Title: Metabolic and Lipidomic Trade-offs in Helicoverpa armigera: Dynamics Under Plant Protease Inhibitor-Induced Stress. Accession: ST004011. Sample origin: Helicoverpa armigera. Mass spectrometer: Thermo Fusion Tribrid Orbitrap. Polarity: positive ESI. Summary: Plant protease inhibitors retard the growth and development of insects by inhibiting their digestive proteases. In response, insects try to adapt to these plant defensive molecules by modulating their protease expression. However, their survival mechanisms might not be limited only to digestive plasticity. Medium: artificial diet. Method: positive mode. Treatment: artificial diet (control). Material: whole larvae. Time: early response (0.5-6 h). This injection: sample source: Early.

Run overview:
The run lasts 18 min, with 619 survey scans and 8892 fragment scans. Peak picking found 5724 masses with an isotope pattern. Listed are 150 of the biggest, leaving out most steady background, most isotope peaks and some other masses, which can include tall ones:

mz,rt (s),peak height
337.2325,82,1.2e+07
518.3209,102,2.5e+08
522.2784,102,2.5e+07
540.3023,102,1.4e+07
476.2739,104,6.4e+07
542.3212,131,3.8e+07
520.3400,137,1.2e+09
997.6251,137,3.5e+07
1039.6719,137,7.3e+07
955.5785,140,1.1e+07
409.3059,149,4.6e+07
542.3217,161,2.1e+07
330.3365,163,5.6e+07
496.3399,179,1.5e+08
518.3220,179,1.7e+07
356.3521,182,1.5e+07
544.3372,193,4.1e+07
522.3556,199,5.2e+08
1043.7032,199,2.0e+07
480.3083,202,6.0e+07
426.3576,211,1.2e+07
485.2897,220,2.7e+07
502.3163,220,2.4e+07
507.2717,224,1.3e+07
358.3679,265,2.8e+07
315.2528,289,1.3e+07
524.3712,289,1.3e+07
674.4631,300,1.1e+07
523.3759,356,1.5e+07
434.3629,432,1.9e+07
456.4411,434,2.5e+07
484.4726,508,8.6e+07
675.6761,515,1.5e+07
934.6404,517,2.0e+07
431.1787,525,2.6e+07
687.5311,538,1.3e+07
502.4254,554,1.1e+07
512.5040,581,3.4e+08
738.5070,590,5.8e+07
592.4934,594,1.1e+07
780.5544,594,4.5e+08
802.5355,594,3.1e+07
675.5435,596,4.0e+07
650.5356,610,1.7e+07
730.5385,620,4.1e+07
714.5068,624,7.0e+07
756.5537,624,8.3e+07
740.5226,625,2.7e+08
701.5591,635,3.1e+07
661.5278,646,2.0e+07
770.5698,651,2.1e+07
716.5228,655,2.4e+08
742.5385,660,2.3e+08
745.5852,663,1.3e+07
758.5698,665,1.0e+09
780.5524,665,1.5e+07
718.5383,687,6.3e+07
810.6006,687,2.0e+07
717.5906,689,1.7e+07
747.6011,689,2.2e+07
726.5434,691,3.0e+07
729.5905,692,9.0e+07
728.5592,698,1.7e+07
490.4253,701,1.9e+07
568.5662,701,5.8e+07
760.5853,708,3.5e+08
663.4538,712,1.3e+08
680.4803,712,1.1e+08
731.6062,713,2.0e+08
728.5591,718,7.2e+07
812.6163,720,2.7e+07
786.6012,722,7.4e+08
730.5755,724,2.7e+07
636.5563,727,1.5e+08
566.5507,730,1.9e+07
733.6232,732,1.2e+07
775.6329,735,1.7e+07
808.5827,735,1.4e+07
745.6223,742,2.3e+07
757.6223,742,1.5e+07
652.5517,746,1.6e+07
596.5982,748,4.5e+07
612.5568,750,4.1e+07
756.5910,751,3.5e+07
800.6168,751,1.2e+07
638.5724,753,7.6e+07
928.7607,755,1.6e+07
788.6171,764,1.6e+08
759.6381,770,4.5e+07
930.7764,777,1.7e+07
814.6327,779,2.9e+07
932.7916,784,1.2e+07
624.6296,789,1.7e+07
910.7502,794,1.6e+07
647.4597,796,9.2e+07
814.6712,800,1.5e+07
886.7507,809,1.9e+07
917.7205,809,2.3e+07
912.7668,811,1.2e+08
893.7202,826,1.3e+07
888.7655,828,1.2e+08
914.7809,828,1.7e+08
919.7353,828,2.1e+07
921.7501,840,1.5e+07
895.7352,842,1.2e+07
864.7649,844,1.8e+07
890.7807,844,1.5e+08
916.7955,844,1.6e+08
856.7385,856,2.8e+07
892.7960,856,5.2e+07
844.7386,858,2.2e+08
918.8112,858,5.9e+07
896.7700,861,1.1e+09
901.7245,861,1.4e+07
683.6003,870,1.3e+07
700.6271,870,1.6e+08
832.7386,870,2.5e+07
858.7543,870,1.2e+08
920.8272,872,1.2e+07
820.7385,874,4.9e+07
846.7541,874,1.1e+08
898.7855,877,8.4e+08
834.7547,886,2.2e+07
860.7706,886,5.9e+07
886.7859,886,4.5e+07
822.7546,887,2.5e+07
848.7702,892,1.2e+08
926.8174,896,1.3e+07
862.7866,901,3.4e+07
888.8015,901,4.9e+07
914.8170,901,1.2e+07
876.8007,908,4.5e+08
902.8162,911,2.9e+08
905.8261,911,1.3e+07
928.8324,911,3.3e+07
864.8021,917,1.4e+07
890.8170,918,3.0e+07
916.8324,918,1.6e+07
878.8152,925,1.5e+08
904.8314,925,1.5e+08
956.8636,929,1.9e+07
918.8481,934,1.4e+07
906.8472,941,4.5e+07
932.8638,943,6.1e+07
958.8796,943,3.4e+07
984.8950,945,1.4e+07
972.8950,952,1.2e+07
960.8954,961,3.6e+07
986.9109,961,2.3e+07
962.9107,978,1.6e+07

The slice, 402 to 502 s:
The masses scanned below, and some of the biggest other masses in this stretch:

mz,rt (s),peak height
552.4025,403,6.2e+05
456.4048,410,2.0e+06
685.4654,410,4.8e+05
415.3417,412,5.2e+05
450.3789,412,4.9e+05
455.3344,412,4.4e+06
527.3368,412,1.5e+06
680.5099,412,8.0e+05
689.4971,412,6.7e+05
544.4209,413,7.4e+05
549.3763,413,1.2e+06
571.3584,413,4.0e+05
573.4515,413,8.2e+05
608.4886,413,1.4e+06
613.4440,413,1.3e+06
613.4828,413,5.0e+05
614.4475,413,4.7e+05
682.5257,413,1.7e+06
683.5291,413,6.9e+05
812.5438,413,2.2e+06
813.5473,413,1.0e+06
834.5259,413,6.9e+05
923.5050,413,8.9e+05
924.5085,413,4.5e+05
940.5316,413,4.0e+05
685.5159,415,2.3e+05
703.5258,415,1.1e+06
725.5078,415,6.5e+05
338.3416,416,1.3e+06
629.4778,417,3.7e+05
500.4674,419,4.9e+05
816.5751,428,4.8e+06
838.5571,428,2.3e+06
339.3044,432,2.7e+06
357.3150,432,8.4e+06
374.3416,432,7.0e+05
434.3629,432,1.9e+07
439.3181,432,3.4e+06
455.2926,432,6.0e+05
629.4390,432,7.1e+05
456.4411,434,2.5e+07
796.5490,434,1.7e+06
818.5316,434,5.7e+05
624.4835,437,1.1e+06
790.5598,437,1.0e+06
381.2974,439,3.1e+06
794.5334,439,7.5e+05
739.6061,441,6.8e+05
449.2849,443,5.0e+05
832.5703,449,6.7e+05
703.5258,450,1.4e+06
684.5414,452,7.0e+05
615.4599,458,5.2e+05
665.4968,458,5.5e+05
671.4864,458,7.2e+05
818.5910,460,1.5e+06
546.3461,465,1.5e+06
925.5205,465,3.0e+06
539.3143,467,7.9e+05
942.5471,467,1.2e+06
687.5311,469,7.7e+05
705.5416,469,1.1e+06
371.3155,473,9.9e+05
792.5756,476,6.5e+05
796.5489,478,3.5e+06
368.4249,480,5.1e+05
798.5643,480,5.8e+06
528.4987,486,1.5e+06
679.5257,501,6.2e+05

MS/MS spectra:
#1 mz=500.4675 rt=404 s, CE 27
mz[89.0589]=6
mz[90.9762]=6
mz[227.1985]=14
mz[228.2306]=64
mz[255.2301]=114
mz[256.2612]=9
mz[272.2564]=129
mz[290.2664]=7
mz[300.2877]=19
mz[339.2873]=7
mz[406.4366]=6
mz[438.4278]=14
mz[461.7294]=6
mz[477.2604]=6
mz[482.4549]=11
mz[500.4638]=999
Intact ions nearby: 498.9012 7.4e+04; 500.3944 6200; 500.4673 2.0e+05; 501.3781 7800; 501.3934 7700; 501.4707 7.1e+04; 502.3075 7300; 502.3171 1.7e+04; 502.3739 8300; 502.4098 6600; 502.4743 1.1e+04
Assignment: Best ion formula, uncertain: C30H62NO4+. (p = 0.53).
Peak formulas, by exact mass: 227.1985 C14H27O2+; 228.2306 C14H30NO+; 255.2301 C16H31O2+; 256.2612 C16H34NO+; 272.2564 C16H34NO2+; 290.2664 C16H36NO3+; 300.2877 C18H38NO2+; 438.4278 C28H56NO2+ loss of C2H6O2; 482.4549 C30H60NO3+ loss of H2O; 500.4638 precursor

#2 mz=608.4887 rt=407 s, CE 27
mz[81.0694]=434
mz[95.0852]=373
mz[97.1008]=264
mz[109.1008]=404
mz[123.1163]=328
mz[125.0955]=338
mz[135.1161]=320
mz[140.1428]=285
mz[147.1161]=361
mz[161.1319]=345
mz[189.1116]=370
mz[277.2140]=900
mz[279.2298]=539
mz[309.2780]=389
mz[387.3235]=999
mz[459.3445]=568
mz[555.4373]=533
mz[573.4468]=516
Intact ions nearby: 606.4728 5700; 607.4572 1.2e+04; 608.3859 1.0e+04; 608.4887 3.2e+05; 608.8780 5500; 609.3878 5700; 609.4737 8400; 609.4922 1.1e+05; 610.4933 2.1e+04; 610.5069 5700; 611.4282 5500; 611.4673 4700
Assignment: Best ion formula, uncertain: C36H66NO6+. Another ion of the same compound would help confirm this. (p = 0.59).
Peak formulas, by exact mass: 81.0694 C6H9+; 95.0852 C7H11+; 97.1008 C7H13+; 109.1008 C8H13+; 123.1163 C9H15+; 125.0955 C8H13O+; 135.1161 C10H15+; 140.1428 C9H18N+; 147.1161 C11H15+; 161.1319 C12H17+; 189.1116 C9H17O4+; 277.2140 C18H29O2+; 279.2298 C18H31O2+; 309.2780 C20H37O2+; 387.3235 C26H43O2+; 555.4373 C36H59O4+ loss of 2 H2O + NH3; 573.4468 C36H61O5+ loss of H2O + NH3

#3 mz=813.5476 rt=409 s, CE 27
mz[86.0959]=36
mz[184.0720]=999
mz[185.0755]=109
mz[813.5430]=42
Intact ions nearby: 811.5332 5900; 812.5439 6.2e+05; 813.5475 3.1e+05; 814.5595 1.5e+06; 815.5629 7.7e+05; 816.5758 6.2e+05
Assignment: The ion is C44H79NO10P+. What was isolated is the M+1 isotope of that ion. (p = 0.95)

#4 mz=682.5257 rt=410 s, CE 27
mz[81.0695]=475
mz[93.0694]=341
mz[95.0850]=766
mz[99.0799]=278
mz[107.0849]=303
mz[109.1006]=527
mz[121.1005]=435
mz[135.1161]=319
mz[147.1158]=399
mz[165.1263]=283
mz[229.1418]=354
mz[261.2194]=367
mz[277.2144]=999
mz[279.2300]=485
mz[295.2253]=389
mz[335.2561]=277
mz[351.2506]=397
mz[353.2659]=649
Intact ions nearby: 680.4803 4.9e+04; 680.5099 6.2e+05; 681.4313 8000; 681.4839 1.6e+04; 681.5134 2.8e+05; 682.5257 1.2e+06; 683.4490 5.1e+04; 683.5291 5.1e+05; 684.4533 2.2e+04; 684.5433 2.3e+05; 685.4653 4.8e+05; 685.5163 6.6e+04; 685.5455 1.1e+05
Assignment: Precursor ion composition C39H72NO8+; no structure assigned.
Peak formulas, by exact mass: 81.0695 C6H9+; 93.0694 C7H9+; 95.0850 C7H11+; 99.0799 C6H11O+; 107.0849 C8H11+; 109.1006 C8H13+; 121.1005 C9H13+; 135.1161 C10H15+; 147.1158 C11H15+; 165.1263 C11H17O+; 229.1418 C12H21O4+; 261.2194 C18H29O+; 277.2144 C18H29O2+; 279.2300 C18H31O2+; 295.2253 C18H31O3+; 335.2561 C21H35O3+; 351.2506 C21H35O4+; 353.2659 C21H37O4+

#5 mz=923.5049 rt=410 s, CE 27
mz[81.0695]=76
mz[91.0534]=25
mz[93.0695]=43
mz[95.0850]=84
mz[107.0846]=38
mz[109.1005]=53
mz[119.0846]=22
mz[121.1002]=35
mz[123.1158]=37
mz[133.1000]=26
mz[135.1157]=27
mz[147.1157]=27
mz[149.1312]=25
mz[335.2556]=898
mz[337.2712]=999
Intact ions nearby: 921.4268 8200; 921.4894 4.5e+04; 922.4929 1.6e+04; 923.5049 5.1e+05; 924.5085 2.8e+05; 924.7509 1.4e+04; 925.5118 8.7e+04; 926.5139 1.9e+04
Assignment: Likely formula C45H80O15P2 ([M+H]+, ion C45H81O15P2+). (p = 0.82).
Peak formulas, by exact mass: 81.0695 C6H9+; 93.0695 C7H9+; 95.0850 C7H11+; 109.1005 C8H13+; 335.2556 C21H35O3+; 337.2712 C21H37O3+

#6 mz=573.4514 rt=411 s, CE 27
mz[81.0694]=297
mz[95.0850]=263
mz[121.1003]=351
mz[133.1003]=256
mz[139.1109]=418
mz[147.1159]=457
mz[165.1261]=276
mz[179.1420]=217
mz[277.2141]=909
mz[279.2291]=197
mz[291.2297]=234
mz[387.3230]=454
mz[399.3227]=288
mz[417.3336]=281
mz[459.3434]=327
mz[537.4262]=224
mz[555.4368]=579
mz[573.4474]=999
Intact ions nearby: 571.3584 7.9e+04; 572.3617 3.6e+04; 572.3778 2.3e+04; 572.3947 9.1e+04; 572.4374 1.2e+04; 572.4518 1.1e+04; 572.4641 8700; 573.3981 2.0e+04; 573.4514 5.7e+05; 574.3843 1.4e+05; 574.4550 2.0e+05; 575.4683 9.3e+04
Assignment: Elutes with scan 2, and together they fit one molecule, C36H62O6, as [M+NH4]+ there and [M+H-H2O]+ here. That would make the ion C36H61O5+.
Peak formulas, by exact mass: 81.0694 C6H9+; 95.0850 C7H11+; 121.1003 C9H13+; 133.1003 C10H13+; 139.1109 C9H15O+; 147.1159 C11H15+; 165.1261 C11H17O+; 179.1420 C12H19O+; 277.2141 C18H29O2+; 291.2297 C19H31O2+; 387.3230 C26H43O2+; 399.3227 C27H43O2+; 417.3336 C27H45O3+; 459.3434 C29H47O4+; 537.4262 C36H57O3+ loss of 2 H2O; 555.4368 C36H59O4+ loss of H2O; 573.4474 precursor

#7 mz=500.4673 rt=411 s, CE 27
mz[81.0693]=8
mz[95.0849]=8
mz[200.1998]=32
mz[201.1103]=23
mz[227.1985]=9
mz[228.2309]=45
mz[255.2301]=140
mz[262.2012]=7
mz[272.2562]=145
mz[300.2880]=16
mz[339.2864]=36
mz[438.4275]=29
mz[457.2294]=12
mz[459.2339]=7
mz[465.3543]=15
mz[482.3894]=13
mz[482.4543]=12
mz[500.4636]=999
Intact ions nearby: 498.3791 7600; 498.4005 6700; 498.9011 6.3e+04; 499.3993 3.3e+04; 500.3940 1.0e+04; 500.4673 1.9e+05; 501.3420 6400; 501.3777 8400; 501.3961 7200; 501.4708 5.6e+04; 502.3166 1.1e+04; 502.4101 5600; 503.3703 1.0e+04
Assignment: Best ion formula, uncertain: C30H62NO4+. (p = 0.53).
Peak formulas, by exact mass: 81.0693 C6H9+; 95.0849 C7H11+; 200.1998 C12H26NO+; 201.1103 C10H17O4+; 227.1985 C14H27O2+; 228.2309 C14H30NO+; 255.2301 C16H31O2+; 272.2562 C16H34NO2+; 300.2880 C18H38NO2+; 438.4275 C28H56NO2+ loss of C2H6O2; 482.4543 C30H60NO3+ loss of H2O; 500.4636 precursor

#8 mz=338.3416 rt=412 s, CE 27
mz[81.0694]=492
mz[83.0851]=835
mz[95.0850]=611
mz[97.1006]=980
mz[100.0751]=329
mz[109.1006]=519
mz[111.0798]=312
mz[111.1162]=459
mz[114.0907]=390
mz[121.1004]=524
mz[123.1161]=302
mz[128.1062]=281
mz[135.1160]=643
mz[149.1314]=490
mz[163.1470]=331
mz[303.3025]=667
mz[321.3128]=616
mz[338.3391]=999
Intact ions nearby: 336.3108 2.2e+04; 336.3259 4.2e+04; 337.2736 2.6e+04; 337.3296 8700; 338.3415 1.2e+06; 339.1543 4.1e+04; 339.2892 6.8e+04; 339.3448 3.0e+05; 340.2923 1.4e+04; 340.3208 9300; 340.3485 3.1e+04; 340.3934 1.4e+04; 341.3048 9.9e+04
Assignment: FA 22:1 amide, C22H43NO, [M+H]+ (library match).
Peak formulas, by exact mass: 81.0694 C6H9+; 83.0851 C6H11+; 95.0850 C7H11+; 97.1006 C7H13+; 100.0751 C5H10NO+; 109.1006 C8H13+; 111.0798 C7H11O+; 111.1162 C8H15+; 114.0907 C6H12NO+; 121.1004 C9H13+; 123.1161 C9H15+; 128.1062 C7H14NO+; 135.1160 C10H15+; 149.1314 C11H17+; 163.1470 C12H19+; 303.3025 C22H39+ loss of H2O + NH3; 321.3128 C22H41O+ loss of NH3; 338.3391 precursor

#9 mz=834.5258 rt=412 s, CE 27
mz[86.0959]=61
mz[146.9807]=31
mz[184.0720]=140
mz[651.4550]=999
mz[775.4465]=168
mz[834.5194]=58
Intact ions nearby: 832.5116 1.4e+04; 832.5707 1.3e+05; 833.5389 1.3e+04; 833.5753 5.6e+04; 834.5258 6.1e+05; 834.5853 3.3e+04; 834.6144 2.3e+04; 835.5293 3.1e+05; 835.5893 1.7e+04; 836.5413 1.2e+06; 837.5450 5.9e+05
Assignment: Best ion formula, uncertain: C44H78NNaO10P+. Another ion of the same compound would help confirm this. (p = 0.67).
Peak formulas, by exact mass: 86.0959 C5H12N+; 775.4465 C41H69NaO10P+ loss of C3H9N; 834.5194 precursor

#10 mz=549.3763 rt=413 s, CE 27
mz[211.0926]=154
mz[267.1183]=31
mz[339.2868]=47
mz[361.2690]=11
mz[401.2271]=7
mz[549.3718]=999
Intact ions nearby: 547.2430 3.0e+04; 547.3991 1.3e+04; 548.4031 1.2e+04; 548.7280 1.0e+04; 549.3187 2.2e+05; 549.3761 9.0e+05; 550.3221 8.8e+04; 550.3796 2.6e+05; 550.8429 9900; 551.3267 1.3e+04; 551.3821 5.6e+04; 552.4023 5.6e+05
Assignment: Best ion formula, uncertain: C30H54NaO7+.
Peak formulas, by exact mass: 211.0926 C9H16NaO4+; 267.1183 C12H20NaO5+; 339.2868 C21H39O3+; 361.2690 C21H38NaO3+; 549.3718 precursor

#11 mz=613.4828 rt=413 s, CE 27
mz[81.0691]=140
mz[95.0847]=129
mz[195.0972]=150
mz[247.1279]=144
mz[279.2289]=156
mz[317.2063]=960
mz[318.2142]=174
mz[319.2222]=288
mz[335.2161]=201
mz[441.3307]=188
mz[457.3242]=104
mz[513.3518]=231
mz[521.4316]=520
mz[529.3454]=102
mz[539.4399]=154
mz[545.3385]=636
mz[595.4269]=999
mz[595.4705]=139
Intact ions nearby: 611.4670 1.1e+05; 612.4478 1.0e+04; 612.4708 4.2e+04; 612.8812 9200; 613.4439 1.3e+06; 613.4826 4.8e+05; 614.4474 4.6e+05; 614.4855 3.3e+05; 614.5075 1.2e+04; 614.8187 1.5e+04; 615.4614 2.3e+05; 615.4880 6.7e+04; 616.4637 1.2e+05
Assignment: Small ions: 95.0847 C7H11+, 81.0691 C6H9+. No confident formula. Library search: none. The spectrum may be mixed.

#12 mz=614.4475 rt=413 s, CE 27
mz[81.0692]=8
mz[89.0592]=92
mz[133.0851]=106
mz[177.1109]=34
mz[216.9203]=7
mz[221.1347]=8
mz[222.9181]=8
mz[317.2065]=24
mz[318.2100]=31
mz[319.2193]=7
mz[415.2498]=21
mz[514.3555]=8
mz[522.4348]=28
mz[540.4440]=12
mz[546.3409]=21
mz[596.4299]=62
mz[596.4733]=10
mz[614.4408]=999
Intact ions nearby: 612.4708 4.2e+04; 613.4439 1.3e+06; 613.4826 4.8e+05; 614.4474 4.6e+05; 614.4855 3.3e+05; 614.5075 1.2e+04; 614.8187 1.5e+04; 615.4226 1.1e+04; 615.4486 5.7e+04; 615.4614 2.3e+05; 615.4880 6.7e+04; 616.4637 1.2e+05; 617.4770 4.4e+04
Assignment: Best ion formula, uncertain: C36H62NaO6+. What was isolated is the M+1 isotope of that ion. (p = 0.76)

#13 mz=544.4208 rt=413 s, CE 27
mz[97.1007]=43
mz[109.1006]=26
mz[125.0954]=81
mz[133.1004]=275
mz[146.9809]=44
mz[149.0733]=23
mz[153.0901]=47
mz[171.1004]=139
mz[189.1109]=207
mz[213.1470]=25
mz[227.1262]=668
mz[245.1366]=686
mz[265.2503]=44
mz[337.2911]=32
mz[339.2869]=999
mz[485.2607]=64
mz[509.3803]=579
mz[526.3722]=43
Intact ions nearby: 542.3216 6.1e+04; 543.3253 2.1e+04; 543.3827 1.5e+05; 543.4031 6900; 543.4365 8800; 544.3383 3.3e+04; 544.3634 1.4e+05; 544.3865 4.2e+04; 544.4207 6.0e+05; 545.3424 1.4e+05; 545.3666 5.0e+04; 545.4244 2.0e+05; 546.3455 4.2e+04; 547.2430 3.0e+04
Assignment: Comes out with scan 10, and the two masses fit one molecule, C30H54O7, as [M+Na]+ there and [M+NH4]+ here. That would make the ion C30H58NO7+.
Peak formulas, by exact mass: 97.1007 C7H13+; 125.0954 C8H13O+; 133.1004 C10H13+; 153.0901 C9H13O2+; 171.1004 C9H15O3+; 189.1109 C9H17O4+; 227.1262 C12H19O4+; 245.1366 C12H21O5+; 265.2503 C18H33O+; 339.2869 C21H39O3+; 509.3803 C30H53O6+ loss of H2O + NH3

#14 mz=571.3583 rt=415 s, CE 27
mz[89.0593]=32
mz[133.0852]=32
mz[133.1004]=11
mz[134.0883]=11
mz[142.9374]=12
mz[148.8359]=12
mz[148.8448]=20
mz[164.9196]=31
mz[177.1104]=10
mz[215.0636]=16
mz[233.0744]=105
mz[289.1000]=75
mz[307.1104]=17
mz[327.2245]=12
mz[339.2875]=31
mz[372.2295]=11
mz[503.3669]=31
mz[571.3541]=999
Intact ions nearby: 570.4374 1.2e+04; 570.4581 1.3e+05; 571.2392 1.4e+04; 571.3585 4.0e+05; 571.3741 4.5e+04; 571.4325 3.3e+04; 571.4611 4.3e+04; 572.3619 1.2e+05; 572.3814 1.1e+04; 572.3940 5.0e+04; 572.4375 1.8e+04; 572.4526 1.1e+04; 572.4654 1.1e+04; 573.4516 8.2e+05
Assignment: Appears at about the same time as scan 10, and together they fit one molecule, C30H54O7, as [M+Na]+ there and [M+2Na-H]+ here. From this scan alone: Small ions: 133.1004 C10H13+, 133.0852 C6H13O3+, 89.0593 C4H9O2+. Often a marker: 133.0852 (polyethylene glycol unit), 89.0593 (polyethylene glycol unit); isomers are possible. No confident formula. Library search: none.

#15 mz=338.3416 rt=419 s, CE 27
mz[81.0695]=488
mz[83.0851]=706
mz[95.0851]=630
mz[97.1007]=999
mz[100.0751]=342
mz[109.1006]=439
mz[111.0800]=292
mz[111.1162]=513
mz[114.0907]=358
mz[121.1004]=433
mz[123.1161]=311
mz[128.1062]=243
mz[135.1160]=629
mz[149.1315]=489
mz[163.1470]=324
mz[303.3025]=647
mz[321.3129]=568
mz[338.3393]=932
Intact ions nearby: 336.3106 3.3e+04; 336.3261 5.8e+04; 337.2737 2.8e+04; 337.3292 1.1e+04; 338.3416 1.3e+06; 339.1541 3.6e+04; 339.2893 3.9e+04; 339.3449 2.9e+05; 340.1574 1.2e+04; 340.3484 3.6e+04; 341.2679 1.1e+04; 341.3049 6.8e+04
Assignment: The ion is C22H44NO+. (p = 1.00).
Peak formulas, by exact mass: 81.0695 C6H9+; 83.0851 C6H11+; 95.0851 C7H11+; 97.1007 C7H13+; 100.0751 C5H10NO+; 109.1006 C8H13+; 111.0800 C7H11O+; 111.1162 C8H15+; 114.0907 C6H12NO+; 121.1004 C9H13+; 123.1161 C9H15+; 128.1062 C7H14NO+; 135.1160 C10H15+; 149.1315 C11H17+; 163.1470 C12H19+; 303.3025 C22H39+ loss of H2O + NH3; 321.3129 C22H41O+ loss of NH3; 338.3393 precursor

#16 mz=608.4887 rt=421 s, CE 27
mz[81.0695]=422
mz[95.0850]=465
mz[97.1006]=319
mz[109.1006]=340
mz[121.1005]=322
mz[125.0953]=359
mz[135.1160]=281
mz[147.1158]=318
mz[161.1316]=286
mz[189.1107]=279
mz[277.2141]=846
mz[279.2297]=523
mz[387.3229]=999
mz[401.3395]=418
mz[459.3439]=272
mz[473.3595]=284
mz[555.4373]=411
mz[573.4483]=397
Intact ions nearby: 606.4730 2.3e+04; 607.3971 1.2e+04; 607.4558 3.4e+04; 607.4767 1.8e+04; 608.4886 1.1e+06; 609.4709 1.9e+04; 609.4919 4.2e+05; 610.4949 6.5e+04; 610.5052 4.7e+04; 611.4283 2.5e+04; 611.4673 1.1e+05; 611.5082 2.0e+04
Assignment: Best ion formula, uncertain: C36H66NO6+. Another ion of the same compound would help confirm this. (p = 0.74).
Peak formulas, by exact mass: 81.0695 C6H9+; 95.0850 C7H11+; 97.1006 C7H13+; 109.1006 C8H13+; 121.1005 C9H13+; 125.0953 C8H13O+; 135.1160 C10H15+; 147.1158 C11H15+; 161.1316 C12H17+; 189.1107 C9H17O4+; 277.2141 C18H29O2+; 279.2297 C18H31O2+; 387.3229 C26H43O2+; 401.3395 C27H45O2+; 555.4373 C36H59O4+ loss of 2 H2O + NH3; 573.4483 C36H61O5+ loss of H2O + NH3

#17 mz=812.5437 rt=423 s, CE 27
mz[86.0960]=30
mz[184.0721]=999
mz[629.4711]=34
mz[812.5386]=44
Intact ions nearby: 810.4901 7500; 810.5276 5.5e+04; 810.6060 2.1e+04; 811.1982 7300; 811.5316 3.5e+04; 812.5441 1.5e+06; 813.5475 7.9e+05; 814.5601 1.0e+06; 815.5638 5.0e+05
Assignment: Likely the lipid PC 36:5;O2 (C44H78NO10P, [M+H]+). (p = 0.72).
Peak formulas, by exact mass: 184.0721 C5H15NO4P+; 812.5386 precursor

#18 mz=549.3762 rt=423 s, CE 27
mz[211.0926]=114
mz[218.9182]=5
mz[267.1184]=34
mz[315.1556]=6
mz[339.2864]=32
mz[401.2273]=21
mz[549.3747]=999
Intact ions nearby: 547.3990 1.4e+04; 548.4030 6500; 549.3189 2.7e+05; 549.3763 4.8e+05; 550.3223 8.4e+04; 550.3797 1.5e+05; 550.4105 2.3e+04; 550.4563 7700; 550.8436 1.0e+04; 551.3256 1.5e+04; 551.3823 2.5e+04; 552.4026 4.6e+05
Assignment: Best ion formula, uncertain: C30H54NaO7+.
Peak formulas, by exact mass: 211.0926 C9H16NaO4+; 267.1184 C12H20NaO5+; 339.2864 C21H39O3+; 549.3747 precursor

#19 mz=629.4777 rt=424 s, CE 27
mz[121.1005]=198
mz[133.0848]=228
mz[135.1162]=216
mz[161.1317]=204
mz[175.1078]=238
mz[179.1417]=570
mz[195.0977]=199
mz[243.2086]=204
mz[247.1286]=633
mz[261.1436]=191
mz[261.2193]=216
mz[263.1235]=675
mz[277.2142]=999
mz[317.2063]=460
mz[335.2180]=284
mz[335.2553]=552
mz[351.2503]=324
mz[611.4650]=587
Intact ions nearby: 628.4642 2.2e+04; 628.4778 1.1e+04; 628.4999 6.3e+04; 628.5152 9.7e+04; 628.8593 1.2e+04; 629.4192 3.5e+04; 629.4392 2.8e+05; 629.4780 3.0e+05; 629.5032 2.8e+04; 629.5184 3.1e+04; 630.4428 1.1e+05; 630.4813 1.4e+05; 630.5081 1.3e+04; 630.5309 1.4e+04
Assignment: Best ion formula, uncertain: C39H65O6+. The spectrum may be mixed.
Peak formulas, by exact mass: 121.1005 C9H13+; 135.1162 C10H15+; 161.1317 C12H17+; 179.1417 C12H19O+; 243.2086 C18H27+; 261.2193 C18H29O+; 277.2142 C18H29O2+; 335.2553 C21H35O3+; 351.2503 C21H35O4+; 611.4650 C39H63O5+ loss of H2O

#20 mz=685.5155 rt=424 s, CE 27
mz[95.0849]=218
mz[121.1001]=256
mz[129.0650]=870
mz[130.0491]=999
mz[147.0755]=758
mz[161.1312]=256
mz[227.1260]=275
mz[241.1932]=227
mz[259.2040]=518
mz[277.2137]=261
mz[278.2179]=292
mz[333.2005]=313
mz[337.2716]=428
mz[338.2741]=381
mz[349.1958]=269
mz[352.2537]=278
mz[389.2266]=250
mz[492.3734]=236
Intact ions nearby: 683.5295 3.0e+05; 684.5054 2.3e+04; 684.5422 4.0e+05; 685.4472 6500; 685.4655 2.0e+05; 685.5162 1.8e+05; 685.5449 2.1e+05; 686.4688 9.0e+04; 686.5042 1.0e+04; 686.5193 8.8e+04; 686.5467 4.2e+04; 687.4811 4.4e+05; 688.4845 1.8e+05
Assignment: Likely formula C41H68N2O6 ([M+H]+, ion C41H69N2O6+). This scan alone may not settle the call. (p = 0.81) The spectrum may be mixed.
Peak formulas, by exact mass: 95.0849 C7H11+; 121.1001 C9H13+; 129.0650 C5H9N2O2+; 130.0491 C5H8NO3+; 147.0755 C5H11N2O3+; 161.1312 C12H17+; 227.1260 C12H19O4+; 241.1932 C18H25+; 259.2040 C18H27O+; 277.2137 C18H29O2+; 333.2005 C15H29N2O6+; 337.2716 C21H37O3+

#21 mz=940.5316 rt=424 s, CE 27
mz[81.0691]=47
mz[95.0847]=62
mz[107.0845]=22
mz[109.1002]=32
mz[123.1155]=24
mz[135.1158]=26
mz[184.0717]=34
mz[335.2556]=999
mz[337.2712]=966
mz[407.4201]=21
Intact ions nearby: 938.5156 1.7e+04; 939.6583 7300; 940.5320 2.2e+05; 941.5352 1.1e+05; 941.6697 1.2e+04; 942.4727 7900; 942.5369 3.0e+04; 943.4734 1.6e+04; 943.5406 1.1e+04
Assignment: This mass peaks at the same time as that of scan 5, and the two masses fit one molecule, C45H80O15P2, as [M+H]+ there and [M+NH4]+ here. That would make the ion C45H84NO15P2+.
Peak formulas, by exact mass: 81.0691 C6H9+; 95.0847 C7H11+; 335.2556 C21H35O3+; 337.2712 C21H37O3+

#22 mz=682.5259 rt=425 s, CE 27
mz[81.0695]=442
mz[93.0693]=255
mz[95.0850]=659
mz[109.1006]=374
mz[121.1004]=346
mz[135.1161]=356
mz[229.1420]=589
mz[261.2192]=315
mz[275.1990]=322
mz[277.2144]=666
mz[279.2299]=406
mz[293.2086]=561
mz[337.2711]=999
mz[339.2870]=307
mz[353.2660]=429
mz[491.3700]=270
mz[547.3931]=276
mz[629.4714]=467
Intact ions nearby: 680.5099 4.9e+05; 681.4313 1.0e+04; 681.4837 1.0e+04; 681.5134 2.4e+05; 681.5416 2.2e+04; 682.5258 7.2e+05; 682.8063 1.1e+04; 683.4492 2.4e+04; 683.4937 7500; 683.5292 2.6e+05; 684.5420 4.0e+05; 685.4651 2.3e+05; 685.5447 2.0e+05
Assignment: Formula candidates: C39H72NO8+ 0.89. Under C39H72NO8+: assigned ions: 629.4714 C39H65O6+, 491.3700 C30H51O5+, 353.2660 C21H37O4+, 339.2870 C21H39O3+, 337.2711 C21H37O3+, 293.2086 C18H29O3+, 279.2299 C18H31O2+, 277.2144 C18H29O2+, 275.1990 C18H27O2+, 261.2192 C18H29O+, 229.1420 C12H21O4+, 135.1161 C10H15+, 121.1004 C9H13+, 109.1006 C8H13+, 95.0850 C7H11+, 93.0693 C7H9+, 81.0695 C6H9+. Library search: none.

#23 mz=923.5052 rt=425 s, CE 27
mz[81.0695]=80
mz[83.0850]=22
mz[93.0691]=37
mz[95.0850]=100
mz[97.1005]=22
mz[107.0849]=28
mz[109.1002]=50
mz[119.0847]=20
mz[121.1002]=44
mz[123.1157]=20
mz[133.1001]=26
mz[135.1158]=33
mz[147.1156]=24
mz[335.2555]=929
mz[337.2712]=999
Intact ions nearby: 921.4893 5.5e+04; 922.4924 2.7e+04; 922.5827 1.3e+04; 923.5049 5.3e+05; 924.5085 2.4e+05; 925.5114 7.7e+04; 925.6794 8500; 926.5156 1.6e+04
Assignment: Likely formula C45H80O15P2 ([M+H]+, ion C45H81O15P2+). (p = 0.82). Likely class: Glycerophospholipids.
Peak formulas, by exact mass: 81.0695 C6H9+; 95.0850 C7H11+; 109.1002 C8H13+; 121.1002 C9H13+; 335.2555 C21H35O3+; 337.2712 C21H37O3+

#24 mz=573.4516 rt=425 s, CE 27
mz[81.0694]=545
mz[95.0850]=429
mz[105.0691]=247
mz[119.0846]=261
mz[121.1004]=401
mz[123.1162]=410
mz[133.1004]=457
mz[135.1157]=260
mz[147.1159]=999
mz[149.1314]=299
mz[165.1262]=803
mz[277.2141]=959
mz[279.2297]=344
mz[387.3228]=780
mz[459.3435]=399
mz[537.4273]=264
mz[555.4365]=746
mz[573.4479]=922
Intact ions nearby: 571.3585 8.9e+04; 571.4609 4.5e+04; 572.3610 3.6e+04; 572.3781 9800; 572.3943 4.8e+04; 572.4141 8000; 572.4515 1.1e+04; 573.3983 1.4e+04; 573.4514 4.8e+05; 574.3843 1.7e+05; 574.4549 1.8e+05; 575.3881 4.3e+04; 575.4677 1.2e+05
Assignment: This mass peaks at the same time as that of scan 2, and together they fit one molecule, C36H62O6, as [M+NH4]+ there and [M+H-H2O]+ here. The ion is then C36H61O5+.
Peak formulas, by exact mass: 81.0694 C6H9+; 95.0850 C7H11+; 105.0691 C8H9+; 119.0846 C9H11+; 121.1004 C9H13+; 123.1162 C9H15+; 133.1004 C10H13+; 135.1157 C10H15+; 147.1159 C11H15+; 149.1314 C11H17+; 165.1262 C11H17O+; 277.2141 C18H29O2+; 279.2297 C18H31O2+; 387.3228 C26H43O2+; 459.3435 C29H47O4+; 537.4273 C36H57O3+ loss of 2 H2O; 555.4365 C36H59O4+ loss of H2O; 573.4479 precursor

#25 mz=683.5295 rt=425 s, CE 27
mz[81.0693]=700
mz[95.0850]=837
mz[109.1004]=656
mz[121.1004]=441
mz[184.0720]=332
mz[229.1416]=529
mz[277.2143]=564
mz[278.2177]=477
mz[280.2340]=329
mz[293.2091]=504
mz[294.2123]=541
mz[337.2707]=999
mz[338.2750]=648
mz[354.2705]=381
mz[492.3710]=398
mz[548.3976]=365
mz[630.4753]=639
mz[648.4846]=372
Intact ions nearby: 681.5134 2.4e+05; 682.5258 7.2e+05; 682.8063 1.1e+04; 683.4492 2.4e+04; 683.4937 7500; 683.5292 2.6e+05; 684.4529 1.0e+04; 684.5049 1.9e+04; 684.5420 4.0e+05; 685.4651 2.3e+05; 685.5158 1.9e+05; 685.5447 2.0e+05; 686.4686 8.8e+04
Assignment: Small ions: 121.1004 C9H13+, 109.1004 C8H13+, 95.0850 C7H11+, 81.0693 C6H9+. No confident formula. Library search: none.

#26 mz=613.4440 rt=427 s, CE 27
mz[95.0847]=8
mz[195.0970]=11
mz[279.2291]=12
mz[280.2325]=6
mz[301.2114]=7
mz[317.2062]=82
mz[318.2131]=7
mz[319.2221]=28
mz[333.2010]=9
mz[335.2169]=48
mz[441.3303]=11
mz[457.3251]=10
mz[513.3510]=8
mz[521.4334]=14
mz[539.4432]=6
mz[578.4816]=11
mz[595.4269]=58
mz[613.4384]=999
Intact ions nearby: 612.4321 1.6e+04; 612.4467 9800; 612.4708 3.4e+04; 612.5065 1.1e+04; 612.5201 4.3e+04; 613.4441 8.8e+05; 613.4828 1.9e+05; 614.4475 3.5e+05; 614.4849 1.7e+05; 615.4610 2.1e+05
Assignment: This mass peaks at the same time as that of scan 2, and together they fit one molecule, C36H62O6, as [M+NH4]+ there and [M+Na]+ here. That would make the ion C36H62NaO6+.
Peak formulas, by exact mass: 95.0847 C7H11+; 195.0970 C9H16NaO3+; 279.2291 C18H31O2+; 301.2114 C18H30NaO2+; 317.2062 C18H30NaO3+; 319.2221 C18H32NaO3+; 333.2010 C18H30NaO4+; 335.2169 C18H32NaO4+; 441.3303 C27H46NaO3+; 457.3251 C27H46NaO4+; 513.3510 C30H50NaO5+; 521.4334 C36H57O2+; 539.4432 C36H59O3+; 613.4384 precursor

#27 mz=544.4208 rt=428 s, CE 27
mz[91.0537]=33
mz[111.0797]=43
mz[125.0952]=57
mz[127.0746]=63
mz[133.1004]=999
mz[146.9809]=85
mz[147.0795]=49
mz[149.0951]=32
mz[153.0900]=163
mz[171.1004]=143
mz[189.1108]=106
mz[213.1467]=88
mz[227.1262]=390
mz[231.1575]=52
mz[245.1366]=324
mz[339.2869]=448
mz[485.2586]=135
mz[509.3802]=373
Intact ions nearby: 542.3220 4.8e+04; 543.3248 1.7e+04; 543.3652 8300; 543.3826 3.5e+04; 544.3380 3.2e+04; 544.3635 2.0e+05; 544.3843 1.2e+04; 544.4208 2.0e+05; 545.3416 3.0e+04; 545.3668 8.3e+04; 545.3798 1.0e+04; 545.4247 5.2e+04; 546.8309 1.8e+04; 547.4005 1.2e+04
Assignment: This mass peaks at the same time as that of scan 10, and together they fit one molecule, C30H54O7, as [M+Na]+ there and [M+NH4]+ here. That would make the ion C30H58NO7+.
Peak formulas, by exact mass: 111.0797 C7H11O+; 125.0952 C8H13O+; 127.0746 C7H11O2+; 133.1004 C10H13+; 147.0795 C10H11O+; 153.0900 C9H13O2+; 171.1004 C9H15O3+; 189.1108 C9H17O4+; 213.1467 C12H21O3+; 227.1262 C12H19O4+; 231.1575 C12H23O4+; 245.1366 C12H21O5+; 339.2869 C21H39O3+; 509.3802 C30H53O6+ loss of H2O + NH3

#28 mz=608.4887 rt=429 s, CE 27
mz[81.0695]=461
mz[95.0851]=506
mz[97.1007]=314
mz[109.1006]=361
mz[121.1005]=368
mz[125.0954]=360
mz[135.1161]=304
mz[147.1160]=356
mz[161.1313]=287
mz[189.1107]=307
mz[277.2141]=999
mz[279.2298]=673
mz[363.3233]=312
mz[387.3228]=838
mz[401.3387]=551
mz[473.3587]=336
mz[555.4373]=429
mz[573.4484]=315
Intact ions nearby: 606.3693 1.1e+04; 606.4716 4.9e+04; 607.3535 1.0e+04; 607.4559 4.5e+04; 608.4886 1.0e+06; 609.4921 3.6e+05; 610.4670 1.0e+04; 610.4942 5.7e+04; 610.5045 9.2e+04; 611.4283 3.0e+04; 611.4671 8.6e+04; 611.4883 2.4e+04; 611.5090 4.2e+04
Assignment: Best ion formula, uncertain: C36H66NO6+. This scan alone may not settle the call. (p = 0.87).
Peak formulas, by exact mass: 81.0695 C6H9+; 95.0851 C7H11+; 97.1007 C7H13+; 109.1006 C8H13+; 121.1005 C9H13+; 125.0954 C8H13O+; 135.1161 C10H15+; 147.1160 C11H15+; 161.1313 C12H17+; 189.1107 C9H17O4+; 277.2141 C18H29O2+; 279.2298 C18H31O2+; 363.3233 C24H43O2+; 387.3228 C26H43O2+; 401.3387 C27H45O2+; 555.4373 C36H59O4+ loss of 2 H2O + NH3; 573.4484 C36H61O5+ loss of H2O + NH3

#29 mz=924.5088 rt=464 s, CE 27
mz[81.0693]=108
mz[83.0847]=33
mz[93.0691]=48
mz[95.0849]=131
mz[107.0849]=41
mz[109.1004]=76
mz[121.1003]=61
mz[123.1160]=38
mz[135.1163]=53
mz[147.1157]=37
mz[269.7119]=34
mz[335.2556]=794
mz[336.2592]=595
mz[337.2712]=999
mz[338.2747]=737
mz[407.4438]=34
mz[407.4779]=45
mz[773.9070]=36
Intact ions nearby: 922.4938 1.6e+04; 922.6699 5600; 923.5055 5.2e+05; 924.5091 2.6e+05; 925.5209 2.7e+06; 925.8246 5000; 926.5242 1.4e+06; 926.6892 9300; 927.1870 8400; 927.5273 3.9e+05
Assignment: Tentatively CCC=CCC=CCC=CCCCCCCCC(=O)OCC(O)COP(=O)(O)OCC(O)COP(=O)(O)OCC(O)COC(=O)CCCCCCCC=CCC=CCCCCC or a related isomer (C45H80O15P2, [M+H]+). (p = 0.50) Likely class: Glycerophospholipids. What was isolated is the M+1 isotope of that ion.

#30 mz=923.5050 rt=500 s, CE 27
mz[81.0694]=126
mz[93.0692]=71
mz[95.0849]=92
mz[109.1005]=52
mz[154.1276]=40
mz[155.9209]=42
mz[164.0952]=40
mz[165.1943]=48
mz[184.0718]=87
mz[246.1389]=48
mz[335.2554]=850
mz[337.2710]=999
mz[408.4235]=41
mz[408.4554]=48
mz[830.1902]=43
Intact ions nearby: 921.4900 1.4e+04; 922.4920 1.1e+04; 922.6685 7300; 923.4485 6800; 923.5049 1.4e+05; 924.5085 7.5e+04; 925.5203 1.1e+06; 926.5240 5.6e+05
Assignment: Likely formula C45H80O15P2 ([M+H]+, ion C45H81O15P2+). (p = 0.80).
Peak formulas, by exact mass: 81.0694 C6H9+; 93.0692 C7H9+; 95.0849 C7H11+; 109.1005 C8H13+; 335.2554 C21H35O3+; 337.2710 C21H37O3+

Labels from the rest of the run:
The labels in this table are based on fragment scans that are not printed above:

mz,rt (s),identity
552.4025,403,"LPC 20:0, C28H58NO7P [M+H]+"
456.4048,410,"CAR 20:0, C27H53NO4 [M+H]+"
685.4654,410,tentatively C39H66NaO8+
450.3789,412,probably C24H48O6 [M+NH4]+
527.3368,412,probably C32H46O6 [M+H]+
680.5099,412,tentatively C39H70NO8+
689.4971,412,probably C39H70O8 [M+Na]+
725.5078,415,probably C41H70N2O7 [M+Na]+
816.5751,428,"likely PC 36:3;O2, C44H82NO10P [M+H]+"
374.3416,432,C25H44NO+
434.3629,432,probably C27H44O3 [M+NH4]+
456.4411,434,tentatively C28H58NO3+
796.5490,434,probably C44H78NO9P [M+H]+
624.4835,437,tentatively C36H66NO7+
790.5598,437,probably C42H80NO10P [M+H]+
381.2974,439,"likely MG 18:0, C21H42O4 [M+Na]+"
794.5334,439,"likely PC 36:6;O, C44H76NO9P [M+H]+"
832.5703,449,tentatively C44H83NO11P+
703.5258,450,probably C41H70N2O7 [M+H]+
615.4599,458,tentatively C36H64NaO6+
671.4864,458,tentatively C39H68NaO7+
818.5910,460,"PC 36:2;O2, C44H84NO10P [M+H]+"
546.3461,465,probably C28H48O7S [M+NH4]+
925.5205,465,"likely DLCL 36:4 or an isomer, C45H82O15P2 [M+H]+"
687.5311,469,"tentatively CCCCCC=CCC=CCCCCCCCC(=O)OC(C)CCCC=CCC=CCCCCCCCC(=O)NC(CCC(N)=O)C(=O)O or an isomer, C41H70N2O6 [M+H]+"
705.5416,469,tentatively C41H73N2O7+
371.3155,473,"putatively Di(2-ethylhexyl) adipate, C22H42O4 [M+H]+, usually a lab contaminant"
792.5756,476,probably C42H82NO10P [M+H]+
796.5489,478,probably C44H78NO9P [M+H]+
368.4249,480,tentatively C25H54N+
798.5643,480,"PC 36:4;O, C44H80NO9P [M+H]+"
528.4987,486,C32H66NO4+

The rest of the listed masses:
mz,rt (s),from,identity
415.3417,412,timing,probably [M+H-H2O]+ of the molecule that gives 450.3789 (C24H48O6)
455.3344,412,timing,probably [M+Na]+ of the molecule that gives 450.3789 (C24H48O6)
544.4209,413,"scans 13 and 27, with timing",probably [M+NH4]+ of the molecule that gives 549.3763 (tentatively C30H54O7)
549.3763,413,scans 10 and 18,"tentatively C30H54NaO7+, which with 544.4209 and 571.3584 fits [M+Na]+ of C30H54O7"
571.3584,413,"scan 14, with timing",probably [M+2Na-H]+ of the molecule that gives 549.3763 (tentatively C30H54O7)
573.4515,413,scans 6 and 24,tentatively C36H61O5+
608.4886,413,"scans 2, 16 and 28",tentatively C36H66NO6+
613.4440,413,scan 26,tentatively C36H62NaO6+
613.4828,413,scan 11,no label
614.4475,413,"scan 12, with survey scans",probably an isotope peak of 613.4440
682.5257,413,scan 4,C39H72NO8+
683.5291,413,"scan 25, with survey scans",probably an isotope peak of 682.5257
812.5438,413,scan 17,"likely PC 36:5;O2, C44H78NO10P [M+H]+"
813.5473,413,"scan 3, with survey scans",probably an isotope peak of 812.5438
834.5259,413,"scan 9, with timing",probably [M+Na]+ of the molecule that gives 812.5438 (likely PC 36:5;O2)
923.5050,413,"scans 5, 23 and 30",probably C45H80O15P2 [M+H]+
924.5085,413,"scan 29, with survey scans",probably an isotope peak of 923.5050
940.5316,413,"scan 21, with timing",probably [M+NH4]+ of the molecule that gives 923.5050 (C45H80O15P2)
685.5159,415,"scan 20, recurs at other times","probably C41H68N2O6 [M+H]+ (the spectrum may be mixed) (perhaps background, or a peak's tail)"
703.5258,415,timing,probably [M+H]+ of the molecule that gives 725.5078 (C41H70N2O7)
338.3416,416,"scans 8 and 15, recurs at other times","putatively FA 22:1 amide, C22H43NO [M+H]+, usually a lab contaminant (perhaps background, or a peak's tail)"
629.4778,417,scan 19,tentatively C39H65O6+ (the spectrum may be mixed)
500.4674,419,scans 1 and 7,tentatively C30H62NO4+
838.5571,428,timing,probably [M+Na]+ of the molecule that gives 816.5751 (likely PC 36:3;O2)
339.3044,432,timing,probably [M+H-H2O]+ of the molecule that gives 374.3416 (C25H40O)
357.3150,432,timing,probably [M+H]+ of the molecule that gives 374.3416 (C25H40O)
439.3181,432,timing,probably [M+Na]+ of the molecule that gives 434.3629 (C27H44O3)
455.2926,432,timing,probably [M+K]+ of the molecule that gives 434.3629 (C27H44O3)
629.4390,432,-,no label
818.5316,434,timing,probably [M+Na]+ of the molecule that gives 796.5490 (C44H78NO9P)
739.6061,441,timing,probably [2M+Na]+ of the molecule that gives 381.2974 (likely MG 18:0)
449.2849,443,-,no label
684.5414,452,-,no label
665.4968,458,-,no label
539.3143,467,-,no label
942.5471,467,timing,probably [M+NH4]+ of the molecule that gives 925.5205 (likely DLCL 36:4 or an isomer)
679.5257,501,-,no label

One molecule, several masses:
- At 412 s, 3 masses probably come from one molecule, C24H48O6: 450.3789 [M+NH4]+, 455.3344 [M+Na]+ and 415.3417 [M+H-H2O]+.
- At 413 s, 2 masses probably come from one molecule, likely PC 36:5;O2 (C44H78NO10P): 812.5438 [M+H]+ and 834.5259 [M+Na]+.
- At 413 s, 2 masses probably come from one molecule, C45H80O15P2: 923.5050 [M+H]+ and 940.5316 [M+NH4]+.
- At 413 s, 3 masses probably come from one molecule, C30H54O7: 549.3763 [M+Na]+, 544.4209 [M+NH4]+ and 571.3584 [M+2Na-H]+.
- At 415 s, 2 masses probably come from one molecule, C41H70N2O7: 725.5078 [M+Na]+ and 703.5258 [M+H]+.
- At 428 s, 2 masses probably come from one molecule, likely PC 36:3;O2 (C44H82NO10P): 816.5751 [M+H]+ and 838.5571 [M+Na]+.
- At 432 s, 3 masses probably come from one molecule, C27H44O3: 434.3629 [M+NH4]+, 439.3181 [M+Na]+ and 455.2926 [M+K]+.
- At 432 s, 3 masses probably come from one molecule, C25H40O: 374.3416 [M+NH4]+, 357.3150 [M+H]+ and 339.3044 [M+H-H2O]+.
- At 434 s, 2 masses probably come from one molecule, C44H78NO9P: 796.5490 [M+H]+ and 818.5316 [M+Na]+.
- At 439 s, 2 masses probably come from one molecule, likely MG 18:0 (C21H42O4): 381.2974 [M+Na]+ and 739.6061 [2M+Na]+.
- At 465 s, 2 masses probably come from one molecule, likely DLCL 36:4 or an isomer (C45H82O15P2): 925.5205 [M+H]+ and 942.5471 [M+NH4]+.